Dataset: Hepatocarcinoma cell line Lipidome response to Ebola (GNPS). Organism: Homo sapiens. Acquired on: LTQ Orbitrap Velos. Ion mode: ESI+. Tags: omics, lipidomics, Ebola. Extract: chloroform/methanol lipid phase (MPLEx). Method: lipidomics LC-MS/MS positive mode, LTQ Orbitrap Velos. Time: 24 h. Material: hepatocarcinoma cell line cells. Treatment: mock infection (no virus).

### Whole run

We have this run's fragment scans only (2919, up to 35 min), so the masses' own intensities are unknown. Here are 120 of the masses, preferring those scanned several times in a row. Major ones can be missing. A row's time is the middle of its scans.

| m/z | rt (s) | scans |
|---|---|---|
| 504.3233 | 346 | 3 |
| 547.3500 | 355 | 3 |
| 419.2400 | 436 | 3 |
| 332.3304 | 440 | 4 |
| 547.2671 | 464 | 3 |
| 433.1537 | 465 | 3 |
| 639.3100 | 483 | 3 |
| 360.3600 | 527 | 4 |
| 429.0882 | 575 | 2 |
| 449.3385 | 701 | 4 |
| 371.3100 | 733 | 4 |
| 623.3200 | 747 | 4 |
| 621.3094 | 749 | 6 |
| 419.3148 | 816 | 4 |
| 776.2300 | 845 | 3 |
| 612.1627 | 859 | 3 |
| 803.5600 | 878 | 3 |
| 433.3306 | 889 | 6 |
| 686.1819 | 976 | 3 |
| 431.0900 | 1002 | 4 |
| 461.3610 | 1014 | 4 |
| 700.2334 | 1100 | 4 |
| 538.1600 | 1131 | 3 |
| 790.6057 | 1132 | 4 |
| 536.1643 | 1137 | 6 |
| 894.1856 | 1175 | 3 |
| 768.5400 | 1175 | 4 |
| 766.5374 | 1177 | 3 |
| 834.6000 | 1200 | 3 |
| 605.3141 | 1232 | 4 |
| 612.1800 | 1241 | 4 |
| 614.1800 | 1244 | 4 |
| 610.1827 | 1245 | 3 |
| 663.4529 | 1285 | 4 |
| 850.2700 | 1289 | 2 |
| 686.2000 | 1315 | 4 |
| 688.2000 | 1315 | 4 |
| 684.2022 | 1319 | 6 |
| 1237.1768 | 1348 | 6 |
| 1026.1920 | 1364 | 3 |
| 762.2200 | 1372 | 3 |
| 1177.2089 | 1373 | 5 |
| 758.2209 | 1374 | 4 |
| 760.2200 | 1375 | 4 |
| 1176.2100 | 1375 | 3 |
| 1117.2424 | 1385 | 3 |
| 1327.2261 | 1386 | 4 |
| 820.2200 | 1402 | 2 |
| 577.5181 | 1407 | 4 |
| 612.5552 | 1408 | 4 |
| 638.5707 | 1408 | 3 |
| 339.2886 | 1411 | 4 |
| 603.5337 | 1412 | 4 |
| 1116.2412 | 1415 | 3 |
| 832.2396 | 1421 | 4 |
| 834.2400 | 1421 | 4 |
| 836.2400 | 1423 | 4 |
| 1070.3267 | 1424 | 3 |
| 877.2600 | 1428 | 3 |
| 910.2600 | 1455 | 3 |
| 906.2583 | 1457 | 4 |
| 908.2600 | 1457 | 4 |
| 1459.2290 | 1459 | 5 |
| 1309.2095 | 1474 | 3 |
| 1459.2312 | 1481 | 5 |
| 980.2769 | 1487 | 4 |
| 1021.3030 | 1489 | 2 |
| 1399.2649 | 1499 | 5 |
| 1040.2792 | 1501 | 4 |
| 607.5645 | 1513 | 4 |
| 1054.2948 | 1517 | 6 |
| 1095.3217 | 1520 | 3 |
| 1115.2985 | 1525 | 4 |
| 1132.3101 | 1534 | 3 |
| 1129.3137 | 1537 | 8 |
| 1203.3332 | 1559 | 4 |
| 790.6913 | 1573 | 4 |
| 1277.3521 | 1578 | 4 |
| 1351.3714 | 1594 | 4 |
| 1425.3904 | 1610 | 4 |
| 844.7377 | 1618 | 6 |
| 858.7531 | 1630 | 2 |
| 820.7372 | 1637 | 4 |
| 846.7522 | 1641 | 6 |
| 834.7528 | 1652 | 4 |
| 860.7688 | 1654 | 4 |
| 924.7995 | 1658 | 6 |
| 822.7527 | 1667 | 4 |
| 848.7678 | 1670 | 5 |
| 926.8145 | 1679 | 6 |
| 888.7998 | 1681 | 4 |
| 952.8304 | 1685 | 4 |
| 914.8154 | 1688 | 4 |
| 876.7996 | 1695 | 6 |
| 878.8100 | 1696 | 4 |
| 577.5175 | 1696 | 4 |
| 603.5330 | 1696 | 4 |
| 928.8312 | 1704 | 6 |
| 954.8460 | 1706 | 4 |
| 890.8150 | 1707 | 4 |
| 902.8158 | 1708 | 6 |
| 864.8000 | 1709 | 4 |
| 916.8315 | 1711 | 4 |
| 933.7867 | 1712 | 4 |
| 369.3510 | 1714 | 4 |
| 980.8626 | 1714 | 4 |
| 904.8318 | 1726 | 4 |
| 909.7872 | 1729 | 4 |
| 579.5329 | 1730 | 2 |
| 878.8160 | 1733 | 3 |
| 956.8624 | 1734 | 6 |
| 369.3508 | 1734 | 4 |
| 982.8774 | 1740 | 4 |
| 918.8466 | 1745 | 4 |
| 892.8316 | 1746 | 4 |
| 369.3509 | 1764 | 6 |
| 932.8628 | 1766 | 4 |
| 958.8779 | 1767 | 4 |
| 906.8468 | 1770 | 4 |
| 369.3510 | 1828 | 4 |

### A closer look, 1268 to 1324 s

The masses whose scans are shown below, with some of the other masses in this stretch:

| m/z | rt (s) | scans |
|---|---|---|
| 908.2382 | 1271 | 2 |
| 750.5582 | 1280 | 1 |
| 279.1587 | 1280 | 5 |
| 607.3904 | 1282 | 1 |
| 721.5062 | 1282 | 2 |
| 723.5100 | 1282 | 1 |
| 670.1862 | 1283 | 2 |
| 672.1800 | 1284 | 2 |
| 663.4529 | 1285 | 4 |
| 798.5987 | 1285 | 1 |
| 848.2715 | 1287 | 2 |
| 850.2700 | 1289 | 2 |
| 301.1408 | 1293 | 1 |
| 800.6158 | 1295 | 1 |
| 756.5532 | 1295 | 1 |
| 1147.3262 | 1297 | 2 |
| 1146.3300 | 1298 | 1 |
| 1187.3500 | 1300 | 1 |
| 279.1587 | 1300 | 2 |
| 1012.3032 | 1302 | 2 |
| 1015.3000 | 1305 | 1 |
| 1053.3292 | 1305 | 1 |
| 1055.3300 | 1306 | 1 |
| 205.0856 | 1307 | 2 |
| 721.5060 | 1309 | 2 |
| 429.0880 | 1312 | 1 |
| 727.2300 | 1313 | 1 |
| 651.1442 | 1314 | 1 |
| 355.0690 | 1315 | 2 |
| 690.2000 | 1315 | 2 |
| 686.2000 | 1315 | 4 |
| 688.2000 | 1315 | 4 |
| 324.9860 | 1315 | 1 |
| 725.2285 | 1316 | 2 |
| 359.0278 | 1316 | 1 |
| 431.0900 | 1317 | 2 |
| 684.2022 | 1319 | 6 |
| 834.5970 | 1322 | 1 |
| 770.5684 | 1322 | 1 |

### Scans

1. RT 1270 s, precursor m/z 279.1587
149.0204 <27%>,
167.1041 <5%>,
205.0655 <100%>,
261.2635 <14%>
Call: Ion formula C16H23O4+; adduct and structure open. This scan alone may not settle the call. Much of the strong signal is not assigned to this ion.

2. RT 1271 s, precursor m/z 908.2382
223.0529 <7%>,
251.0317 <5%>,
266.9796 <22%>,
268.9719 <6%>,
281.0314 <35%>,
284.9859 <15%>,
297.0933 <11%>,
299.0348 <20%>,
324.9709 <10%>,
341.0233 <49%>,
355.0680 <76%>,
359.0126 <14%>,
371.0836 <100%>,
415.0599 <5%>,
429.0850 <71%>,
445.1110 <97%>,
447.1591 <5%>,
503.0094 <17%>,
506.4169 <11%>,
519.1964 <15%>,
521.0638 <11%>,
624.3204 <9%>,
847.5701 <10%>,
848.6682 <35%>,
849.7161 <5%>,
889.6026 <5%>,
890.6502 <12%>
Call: Reads as siloxane background ion. This scan alone may not settle the call. Estimated probability 0.93.

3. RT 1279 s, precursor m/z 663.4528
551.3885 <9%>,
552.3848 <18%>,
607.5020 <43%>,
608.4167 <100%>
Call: Ion formula C42H64O4P+; adduct and structure open. This scan alone may not settle the call.

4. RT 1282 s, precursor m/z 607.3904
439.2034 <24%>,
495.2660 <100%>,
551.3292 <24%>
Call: Likely formula C38H55O4P ([M+H]+, ion C38H56O4P+). Estimated probability 0.88.
Ranked candidates for C38H55O4P [M+H]+:
  CC(C)(C)c1ccc(OP(=O)(Oc2ccc(C(C)(C)C)cc2C(C)(C)C)Oc2ccc(C(C)(C)C)cc2C(C)(C)C)cc1 (in silico) (16%)
  (2-tert-butylphenyl) bis(2,4-ditert-butylphenyl) phosphate, CC(C)(C)c1ccc(OP(=O)(Oc2ccccc2C(C)(C)C)Oc2ccc(C(C)(C)C)cc2C(C)(C)C)c(C(C)(C)C)c1 (4%)
  not listed (80%)
Peak assignments:
  551.3292 C34H48O4P+
  495.2660 C30H40O4P+
  439.2034 C26H32O4P+

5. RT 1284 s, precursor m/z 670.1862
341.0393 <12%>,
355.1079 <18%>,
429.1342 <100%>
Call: Reads as siloxane background ion. This scan alone may not settle the call. Estimated probability 0.93.

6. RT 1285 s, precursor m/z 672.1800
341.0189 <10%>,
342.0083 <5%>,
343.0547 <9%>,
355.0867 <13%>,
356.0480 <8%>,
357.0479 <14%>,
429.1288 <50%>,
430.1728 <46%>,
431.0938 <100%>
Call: Reads as siloxane background ion. This scan alone may not settle the call. Estimated probability 0.93.

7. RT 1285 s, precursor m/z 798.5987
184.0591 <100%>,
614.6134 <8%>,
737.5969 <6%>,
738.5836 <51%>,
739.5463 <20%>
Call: Ion formula probably C45H85NO8P+. This scan alone may not settle the call.

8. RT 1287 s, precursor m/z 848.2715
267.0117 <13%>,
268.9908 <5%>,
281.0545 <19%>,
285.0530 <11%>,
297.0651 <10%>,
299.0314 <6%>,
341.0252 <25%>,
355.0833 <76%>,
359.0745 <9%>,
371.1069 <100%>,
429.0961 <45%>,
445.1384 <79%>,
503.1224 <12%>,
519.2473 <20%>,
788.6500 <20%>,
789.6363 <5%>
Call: Reads as siloxane background ion. This scan alone may not settle the call. Estimated probability 0.93.

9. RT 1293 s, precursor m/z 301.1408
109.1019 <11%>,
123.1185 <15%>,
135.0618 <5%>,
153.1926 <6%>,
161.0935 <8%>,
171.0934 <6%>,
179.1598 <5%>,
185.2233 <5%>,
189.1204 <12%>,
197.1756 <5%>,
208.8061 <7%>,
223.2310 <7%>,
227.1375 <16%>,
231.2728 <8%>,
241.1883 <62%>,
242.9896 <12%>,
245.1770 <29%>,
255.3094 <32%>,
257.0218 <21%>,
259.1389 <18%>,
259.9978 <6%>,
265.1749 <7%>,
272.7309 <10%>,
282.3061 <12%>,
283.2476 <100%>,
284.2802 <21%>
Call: Ion formula C16H22NaO4+; adduct and structure open. Another ion of the same compound would help confirm this. Much of the strong signal is not assigned to this ion.

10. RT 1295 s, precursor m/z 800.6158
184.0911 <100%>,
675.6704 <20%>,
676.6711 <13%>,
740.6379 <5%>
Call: Ion formula probably C45H87NO8P+. This scan alone may not settle the call. Much of the strong signal is not assigned to this ion.

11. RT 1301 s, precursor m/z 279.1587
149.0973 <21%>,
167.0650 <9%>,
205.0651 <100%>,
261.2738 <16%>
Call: Ion formula probably C16H23O4+. This scan alone may not settle the call. Much of the strong signal is not assigned to this ion.

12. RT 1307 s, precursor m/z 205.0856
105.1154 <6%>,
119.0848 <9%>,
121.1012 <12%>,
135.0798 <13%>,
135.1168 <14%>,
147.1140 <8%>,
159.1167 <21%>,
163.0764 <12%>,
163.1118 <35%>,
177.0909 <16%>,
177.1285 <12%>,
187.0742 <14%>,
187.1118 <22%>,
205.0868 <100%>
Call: Ion formula probably C12H13O3+. This scan alone may not settle the call.

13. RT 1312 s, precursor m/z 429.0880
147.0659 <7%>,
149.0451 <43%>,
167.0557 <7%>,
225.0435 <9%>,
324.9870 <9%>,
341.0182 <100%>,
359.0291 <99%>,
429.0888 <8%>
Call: Reads as siloxane background ion. Estimated probability 0.95.

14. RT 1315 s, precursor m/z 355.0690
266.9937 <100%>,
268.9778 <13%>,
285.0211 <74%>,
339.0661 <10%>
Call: Reads as siloxane background ion. This scan alone may not settle the call. Estimated probability 0.93.

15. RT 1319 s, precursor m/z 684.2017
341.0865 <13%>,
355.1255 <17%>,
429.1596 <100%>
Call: Reads as siloxane background ion. This scan alone may not settle the call. Estimated probability 0.93.

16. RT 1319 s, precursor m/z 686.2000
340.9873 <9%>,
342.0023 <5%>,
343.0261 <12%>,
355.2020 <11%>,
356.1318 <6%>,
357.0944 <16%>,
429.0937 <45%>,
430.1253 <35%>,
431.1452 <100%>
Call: Reads as siloxane background ion. This scan alone may not settle the call. Estimated probability 0.93.

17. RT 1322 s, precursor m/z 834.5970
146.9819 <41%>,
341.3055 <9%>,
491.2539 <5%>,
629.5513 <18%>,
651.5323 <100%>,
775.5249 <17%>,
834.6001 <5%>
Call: Ion formula probably C46H86NNaO8P+. Estimated probability 0.59. Class: Glycerophospholipids.
Peak assignments:
  834.6001 C46H86NNaO8P+ (precursor)
  775.5249 C43H77NaO8P+
  629.5513 C41H73O4+
  491.2539 C25H41NaO6P+
  341.3055 C21H41O3+
  146.9819 C2H5NaO4P+

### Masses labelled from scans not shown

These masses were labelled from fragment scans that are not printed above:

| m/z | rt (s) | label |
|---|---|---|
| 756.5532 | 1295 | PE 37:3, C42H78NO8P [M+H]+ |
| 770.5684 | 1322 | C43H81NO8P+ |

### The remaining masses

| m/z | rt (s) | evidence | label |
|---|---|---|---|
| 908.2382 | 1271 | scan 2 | probably a siloxane background ion |
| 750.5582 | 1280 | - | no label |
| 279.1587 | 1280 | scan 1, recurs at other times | probably C16H23O4+ (the spectrum may be mixed) (perhaps background, or a peak's tail) |
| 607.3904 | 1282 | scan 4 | probably C38H55O4P [M+H]+ |
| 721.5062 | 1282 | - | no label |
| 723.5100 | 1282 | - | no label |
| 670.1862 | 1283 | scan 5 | probably a siloxane background ion |
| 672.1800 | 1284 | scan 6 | probably a siloxane background ion |
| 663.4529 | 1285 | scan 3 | probably C42H64O4P+ |
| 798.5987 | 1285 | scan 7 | tentatively C45H85NO8P+ |
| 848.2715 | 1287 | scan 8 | probably a siloxane background ion |
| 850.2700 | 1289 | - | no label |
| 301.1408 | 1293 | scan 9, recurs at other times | probably C16H22NaO4+ (the spectrum may be mixed) (perhaps background, or a peak's tail) |
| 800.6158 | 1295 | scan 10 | tentatively C45H87NO8P+ (the spectrum may be mixed) |
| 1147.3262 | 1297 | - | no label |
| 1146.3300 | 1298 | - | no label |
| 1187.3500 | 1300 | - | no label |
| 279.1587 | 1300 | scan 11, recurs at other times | tentatively C16H23O4+ (the spectrum may be mixed) (perhaps background, or a peak's tail) |
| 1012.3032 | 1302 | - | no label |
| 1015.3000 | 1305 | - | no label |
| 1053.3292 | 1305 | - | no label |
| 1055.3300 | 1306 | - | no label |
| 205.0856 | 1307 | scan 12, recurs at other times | tentatively C12H13O3+ (perhaps background, or a peak's tail) |
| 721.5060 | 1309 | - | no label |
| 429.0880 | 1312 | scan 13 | probably a siloxane background ion |
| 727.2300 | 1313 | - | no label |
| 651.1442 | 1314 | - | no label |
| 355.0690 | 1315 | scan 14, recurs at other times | probably a siloxane background ion (perhaps background, or a peak's tail) |
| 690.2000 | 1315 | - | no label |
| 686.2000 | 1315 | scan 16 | probably a siloxane background ion |
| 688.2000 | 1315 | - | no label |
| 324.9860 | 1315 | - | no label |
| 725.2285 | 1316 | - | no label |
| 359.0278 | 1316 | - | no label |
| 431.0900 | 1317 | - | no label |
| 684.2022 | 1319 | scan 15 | probably a siloxane background ion |
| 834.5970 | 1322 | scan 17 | tentatively C46H86NNaO8P+ |